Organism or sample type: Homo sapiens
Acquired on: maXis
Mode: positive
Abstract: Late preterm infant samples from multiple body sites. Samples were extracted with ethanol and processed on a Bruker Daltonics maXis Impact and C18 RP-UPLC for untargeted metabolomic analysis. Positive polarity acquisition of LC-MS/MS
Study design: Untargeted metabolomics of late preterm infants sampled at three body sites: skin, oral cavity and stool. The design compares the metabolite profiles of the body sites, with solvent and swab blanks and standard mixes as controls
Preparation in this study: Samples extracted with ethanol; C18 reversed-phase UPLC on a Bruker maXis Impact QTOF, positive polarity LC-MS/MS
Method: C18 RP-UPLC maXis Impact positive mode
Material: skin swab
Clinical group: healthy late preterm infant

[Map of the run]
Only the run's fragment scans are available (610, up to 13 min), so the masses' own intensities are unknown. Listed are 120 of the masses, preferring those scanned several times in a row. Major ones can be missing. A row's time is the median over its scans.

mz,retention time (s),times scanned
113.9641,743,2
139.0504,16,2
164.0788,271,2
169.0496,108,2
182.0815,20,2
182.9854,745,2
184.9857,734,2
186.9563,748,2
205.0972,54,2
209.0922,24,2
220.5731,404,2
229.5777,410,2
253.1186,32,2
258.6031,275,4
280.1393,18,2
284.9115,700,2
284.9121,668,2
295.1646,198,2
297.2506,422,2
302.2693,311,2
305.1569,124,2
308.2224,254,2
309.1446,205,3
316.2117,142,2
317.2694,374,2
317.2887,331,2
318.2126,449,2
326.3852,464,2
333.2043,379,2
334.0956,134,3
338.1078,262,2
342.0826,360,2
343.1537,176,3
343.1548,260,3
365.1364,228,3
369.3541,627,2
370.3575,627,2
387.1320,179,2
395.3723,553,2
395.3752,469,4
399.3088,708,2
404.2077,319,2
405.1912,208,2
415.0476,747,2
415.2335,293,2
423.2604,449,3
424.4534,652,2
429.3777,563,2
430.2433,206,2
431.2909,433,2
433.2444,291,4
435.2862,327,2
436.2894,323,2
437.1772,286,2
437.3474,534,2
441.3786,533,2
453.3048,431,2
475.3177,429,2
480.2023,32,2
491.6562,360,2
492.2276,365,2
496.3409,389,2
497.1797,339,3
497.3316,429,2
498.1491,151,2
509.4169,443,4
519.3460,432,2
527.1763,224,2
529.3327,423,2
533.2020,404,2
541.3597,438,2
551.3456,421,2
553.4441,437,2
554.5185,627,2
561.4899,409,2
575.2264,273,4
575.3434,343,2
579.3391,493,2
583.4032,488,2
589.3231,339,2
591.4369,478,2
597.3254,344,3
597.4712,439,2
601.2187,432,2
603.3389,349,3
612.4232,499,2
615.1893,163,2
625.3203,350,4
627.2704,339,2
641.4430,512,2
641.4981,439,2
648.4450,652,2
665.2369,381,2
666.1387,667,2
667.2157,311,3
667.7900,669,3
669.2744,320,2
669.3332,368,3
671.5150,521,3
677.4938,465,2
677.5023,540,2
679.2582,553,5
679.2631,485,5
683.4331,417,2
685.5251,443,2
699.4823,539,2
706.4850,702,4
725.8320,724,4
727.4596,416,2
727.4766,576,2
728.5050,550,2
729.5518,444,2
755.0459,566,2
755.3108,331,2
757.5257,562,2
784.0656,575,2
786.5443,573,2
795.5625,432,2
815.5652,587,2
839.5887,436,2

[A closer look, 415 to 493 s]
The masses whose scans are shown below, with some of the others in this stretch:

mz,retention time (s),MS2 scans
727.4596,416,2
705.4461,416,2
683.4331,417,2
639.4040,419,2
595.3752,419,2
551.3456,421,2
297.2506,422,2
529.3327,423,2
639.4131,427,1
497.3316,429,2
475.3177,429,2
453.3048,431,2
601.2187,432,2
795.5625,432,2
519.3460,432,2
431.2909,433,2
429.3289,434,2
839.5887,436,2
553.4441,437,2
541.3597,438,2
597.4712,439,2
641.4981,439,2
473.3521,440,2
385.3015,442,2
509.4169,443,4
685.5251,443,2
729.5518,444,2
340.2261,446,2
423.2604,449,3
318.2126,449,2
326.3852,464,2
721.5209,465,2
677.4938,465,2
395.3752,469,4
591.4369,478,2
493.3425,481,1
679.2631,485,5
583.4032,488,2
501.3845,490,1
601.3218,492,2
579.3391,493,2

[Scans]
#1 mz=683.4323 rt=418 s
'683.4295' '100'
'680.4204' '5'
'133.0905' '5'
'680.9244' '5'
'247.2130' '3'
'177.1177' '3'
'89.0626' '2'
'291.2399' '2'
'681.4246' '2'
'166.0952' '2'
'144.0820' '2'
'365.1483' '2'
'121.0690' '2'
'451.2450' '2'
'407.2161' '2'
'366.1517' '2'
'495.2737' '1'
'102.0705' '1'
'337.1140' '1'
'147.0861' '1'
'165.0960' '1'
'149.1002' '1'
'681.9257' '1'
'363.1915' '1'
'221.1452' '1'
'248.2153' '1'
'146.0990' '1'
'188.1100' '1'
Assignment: Best ion formula, uncertain: C35H64NaO11+. This scan alone may not settle the call.

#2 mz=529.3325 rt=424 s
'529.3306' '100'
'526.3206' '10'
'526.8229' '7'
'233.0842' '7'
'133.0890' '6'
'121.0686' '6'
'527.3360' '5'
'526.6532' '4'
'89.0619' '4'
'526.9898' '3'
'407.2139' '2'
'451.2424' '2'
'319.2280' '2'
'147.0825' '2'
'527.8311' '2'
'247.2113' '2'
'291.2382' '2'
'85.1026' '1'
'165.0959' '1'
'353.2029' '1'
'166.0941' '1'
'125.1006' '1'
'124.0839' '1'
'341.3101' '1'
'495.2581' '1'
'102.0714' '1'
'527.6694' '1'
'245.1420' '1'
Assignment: Low-mass fragments fit 89.0619 C4H9O2+, 85.1026 C6H13+. Possible markers: 89.0619 (polyethylene glycol unit). Formula: undetermined. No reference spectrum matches.

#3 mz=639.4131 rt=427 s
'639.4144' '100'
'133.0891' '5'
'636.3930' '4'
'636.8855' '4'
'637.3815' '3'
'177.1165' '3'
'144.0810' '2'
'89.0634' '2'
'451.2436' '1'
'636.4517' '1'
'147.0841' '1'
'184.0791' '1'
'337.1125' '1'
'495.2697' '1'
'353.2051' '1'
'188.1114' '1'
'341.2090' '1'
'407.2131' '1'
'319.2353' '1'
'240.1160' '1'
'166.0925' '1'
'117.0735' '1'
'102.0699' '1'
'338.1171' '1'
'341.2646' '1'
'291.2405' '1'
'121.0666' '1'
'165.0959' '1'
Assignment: Best ion formula, uncertain: C33H60NaO10+. This scan alone may not settle the call.

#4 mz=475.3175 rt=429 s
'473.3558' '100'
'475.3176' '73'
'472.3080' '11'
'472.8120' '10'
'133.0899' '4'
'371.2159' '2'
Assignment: Best ion formula, uncertain: C27H43N2O5+. This spectrum alone may not be enough to confirm it. Much of the strong signal is not assigned to this ion.

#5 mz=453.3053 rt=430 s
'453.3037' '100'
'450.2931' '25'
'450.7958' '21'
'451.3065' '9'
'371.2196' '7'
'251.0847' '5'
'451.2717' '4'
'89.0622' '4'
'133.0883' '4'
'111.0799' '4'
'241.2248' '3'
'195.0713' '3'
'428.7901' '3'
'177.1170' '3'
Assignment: Best ion formula, uncertain: C22H45O9+. This spectrum alone may not be enough to confirm it.

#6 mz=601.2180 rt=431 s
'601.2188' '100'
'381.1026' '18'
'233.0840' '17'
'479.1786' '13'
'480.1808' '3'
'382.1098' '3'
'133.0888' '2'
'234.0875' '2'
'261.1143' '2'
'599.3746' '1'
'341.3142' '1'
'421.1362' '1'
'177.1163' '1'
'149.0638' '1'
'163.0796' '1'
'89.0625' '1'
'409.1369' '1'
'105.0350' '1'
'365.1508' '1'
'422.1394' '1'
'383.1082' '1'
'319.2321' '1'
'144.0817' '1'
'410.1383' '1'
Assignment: Best ion formula, uncertain: C25H38NaO15+. This spectrum alone may not be enough to confirm it.
Annotated peaks: 233.0840 = C13H13O4+ | 261.1143 = C15H17O4+ | 601.2188 = precursor

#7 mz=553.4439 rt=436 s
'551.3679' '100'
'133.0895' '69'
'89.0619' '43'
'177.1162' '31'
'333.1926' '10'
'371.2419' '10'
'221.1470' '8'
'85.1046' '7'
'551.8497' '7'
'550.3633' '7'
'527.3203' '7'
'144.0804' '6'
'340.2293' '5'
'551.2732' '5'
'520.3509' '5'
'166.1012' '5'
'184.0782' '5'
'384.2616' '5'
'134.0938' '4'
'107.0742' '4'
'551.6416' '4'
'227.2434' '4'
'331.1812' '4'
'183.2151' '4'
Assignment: Best ion formula, uncertain: C28H61N2O8+. This ion alone may not settle the call.
Annotated peaks: 144.0804 = C10H10N+ | 184.0782 = C12H10NO+ | 371.2419 = C15H35N2O8+ | 384.2616 = C17H38NO8+

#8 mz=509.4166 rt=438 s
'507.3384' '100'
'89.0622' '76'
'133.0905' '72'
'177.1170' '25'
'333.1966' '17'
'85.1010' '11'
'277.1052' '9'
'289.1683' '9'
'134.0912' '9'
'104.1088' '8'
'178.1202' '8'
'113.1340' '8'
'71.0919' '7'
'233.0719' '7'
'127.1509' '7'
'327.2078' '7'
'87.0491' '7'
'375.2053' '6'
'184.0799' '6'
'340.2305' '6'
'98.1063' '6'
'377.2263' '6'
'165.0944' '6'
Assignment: Low-mass fragments fit 113.1340 C8H17+, 104.1088 C5H14NO+, 85.1010 C6H13+. Formula: undetermined. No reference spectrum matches.

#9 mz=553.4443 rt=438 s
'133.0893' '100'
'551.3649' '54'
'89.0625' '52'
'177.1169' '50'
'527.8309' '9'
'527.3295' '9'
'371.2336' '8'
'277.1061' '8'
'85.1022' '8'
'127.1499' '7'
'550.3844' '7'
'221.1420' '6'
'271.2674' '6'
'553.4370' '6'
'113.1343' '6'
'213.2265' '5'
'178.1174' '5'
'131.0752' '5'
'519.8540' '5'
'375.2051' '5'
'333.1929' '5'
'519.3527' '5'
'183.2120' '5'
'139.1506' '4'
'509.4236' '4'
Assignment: Best ion formula, uncertain: C28H61N2O8+. This ion alone may not settle the call.
Annotated peaks: 85.1022 = C6H13+ | 113.1343 = C8H17+ | 127.1499 = C9H19+ | 139.1506 = C10H19+ | 183.2120 = C13H27+ | 271.2674 = C17H35O2+ | 509.4236 = C26H57N2O7+ loss of C2H4O

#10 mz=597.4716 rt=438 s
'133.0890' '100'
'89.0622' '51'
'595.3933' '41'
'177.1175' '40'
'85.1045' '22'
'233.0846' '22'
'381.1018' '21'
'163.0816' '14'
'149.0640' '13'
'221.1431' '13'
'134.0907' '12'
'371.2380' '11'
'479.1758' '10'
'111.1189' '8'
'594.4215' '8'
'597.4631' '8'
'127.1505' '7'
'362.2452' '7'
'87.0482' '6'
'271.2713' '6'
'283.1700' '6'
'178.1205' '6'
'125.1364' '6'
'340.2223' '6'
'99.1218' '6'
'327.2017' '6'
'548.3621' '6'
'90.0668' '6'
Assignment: Low-mass fragments fit 127.1505 C9H19+, 111.1189 C8H15+. Formula: undetermined. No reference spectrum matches.

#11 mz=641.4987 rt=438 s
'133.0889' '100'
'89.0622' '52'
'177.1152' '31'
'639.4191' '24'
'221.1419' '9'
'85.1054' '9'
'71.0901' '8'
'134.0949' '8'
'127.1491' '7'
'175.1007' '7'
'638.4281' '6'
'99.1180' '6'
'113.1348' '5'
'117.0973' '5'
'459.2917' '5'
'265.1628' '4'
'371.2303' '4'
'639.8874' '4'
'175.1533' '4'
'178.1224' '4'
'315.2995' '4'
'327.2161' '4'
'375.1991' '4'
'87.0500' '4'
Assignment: Low-mass fragments fit 127.1491 C9H19+, 99.1180 C7H15+. Formula: undetermined. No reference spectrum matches.

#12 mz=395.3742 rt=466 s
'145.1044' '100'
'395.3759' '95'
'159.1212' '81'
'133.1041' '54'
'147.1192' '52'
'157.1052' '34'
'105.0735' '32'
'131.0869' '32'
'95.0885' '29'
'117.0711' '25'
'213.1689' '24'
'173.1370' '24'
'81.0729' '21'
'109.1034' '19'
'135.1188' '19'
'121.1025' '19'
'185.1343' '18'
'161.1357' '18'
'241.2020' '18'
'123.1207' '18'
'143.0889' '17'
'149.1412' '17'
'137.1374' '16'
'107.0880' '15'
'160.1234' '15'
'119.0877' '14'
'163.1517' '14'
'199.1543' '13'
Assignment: Low-mass fragments fit 149.1412 C5H17N4O+, 135.1188 C10H15+, 121.1025 C9H13+, 109.1034 C8H13+. Formula: undetermined. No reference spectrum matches.

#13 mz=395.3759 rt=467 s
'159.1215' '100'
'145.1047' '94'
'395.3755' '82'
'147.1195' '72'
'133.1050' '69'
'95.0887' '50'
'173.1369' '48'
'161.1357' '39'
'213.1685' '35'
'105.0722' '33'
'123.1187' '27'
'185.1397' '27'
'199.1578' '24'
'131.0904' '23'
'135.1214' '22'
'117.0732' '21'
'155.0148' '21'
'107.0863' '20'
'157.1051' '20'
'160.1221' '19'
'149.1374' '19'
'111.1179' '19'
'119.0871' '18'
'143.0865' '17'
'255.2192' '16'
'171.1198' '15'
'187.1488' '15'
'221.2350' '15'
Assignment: Low-mass fragments fit 123.1187 C9H15+, 111.1179 C8H15+. Formula: undetermined. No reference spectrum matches.

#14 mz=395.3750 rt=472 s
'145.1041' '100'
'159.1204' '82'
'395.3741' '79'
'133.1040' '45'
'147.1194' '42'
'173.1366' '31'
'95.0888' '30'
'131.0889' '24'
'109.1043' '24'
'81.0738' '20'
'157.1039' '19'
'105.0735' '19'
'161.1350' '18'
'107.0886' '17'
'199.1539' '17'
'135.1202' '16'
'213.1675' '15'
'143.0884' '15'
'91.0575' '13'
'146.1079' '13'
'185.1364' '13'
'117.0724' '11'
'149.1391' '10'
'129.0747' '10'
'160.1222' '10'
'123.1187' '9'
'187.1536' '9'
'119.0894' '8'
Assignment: Low-mass fragments fit 149.1391 C5H17N4O+, 123.1187 C9H15+. Formula: undetermined. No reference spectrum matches.

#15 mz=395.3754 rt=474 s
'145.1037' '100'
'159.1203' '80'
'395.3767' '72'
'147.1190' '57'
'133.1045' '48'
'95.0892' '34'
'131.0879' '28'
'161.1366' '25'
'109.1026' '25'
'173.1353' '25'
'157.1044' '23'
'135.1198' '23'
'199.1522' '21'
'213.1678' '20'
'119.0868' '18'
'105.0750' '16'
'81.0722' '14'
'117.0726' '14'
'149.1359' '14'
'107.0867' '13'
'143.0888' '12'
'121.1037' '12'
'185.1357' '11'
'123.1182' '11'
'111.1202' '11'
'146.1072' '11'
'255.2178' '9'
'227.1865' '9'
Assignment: Low-mass fragments fit 123.1182 C9H15+, 109.1026 C8H13+, 107.0867 C8H11+. Formula: undetermined. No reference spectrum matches.

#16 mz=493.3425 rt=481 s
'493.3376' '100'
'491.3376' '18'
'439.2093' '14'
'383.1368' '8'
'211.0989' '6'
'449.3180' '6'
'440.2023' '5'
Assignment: Best ion formula, uncertain: C29H46N2NaO3+. This ion alone may not settle the call.

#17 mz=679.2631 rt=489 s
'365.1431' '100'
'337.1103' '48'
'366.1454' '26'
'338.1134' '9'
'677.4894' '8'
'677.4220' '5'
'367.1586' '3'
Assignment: Candidate ion formulas, none certain: C33H43O15+, score 0.22. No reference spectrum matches.

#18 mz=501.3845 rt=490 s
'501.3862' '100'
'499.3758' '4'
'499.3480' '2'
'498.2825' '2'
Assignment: Best ion formula, uncertain: C32H51O4+. What was isolated is the M+2 isotope of that ion.

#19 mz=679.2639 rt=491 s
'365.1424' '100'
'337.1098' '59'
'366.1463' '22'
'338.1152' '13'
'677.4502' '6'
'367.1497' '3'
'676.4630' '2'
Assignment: Candidate ion formulas, none certain: C33H43O15+, score 0.20. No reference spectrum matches.

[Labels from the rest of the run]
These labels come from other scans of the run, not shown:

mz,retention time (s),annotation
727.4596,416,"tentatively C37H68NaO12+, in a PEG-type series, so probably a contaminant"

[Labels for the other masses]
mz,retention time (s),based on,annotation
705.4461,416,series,"likely an ethoxylated polymer, one of a series 44.026 Da apart in neutral mass"
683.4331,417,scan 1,"tentatively C35H64NaO11+, in a PEG-type series, so probably a contaminant"
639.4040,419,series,"likely an ethoxylated polymer, one of a series 44.026 Da apart in neutral mass"
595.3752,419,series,"likely an ethoxylated polymer, one of a series 44.026 Da apart in neutral mass"
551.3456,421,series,"likely an ethoxylated polymer, one of a series 44.026 Da apart in neutral mass"
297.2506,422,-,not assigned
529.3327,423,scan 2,not assigned
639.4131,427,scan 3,tentatively C33H60NaO10+
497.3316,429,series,"likely an ethoxylated polymer, one of a series 44.026 Da apart in neutral mass"
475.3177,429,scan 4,tentatively C27H43N2O5+ (the spectrum may be mixed)
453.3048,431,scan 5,"tentatively C22H45O9+, in a PEG-type series, so probably a contaminant"
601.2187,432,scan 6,tentatively C25H38NaO15+
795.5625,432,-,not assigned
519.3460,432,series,"likely an ethoxylated polymer, one of a series 44.026 Da apart in neutral mass"
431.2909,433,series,"likely an ethoxylated polymer, one of a series 44.026 Da apart in neutral mass"
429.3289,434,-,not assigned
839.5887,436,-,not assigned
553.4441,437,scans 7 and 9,tentatively C28H61N2O8+
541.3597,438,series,"likely an ethoxylated polymer, one of a series 44.026 Da apart in neutral mass"
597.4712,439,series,"likely an ethoxylated polymer, one of a series 44.026 Da apart in neutral mass"
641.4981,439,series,"likely an ethoxylated polymer, one of a series 44.026 Da apart in neutral mass"
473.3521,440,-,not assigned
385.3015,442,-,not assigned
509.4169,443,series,"likely an ethoxylated polymer, one of a series 44.026 Da apart in neutral mass"
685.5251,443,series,"likely an ethoxylated polymer, one of a series 44.026 Da apart in neutral mass"
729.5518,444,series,"likely an ethoxylated polymer, one of a series 44.026 Da apart in neutral mass"
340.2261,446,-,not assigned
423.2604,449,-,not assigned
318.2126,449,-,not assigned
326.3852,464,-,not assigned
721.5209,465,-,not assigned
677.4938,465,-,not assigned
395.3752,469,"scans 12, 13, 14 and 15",not assigned
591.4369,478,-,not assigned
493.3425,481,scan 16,tentatively C29H46N2NaO3+
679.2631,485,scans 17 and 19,not assigned
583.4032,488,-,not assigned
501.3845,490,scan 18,perhaps an isotope peak of C32H51O4+
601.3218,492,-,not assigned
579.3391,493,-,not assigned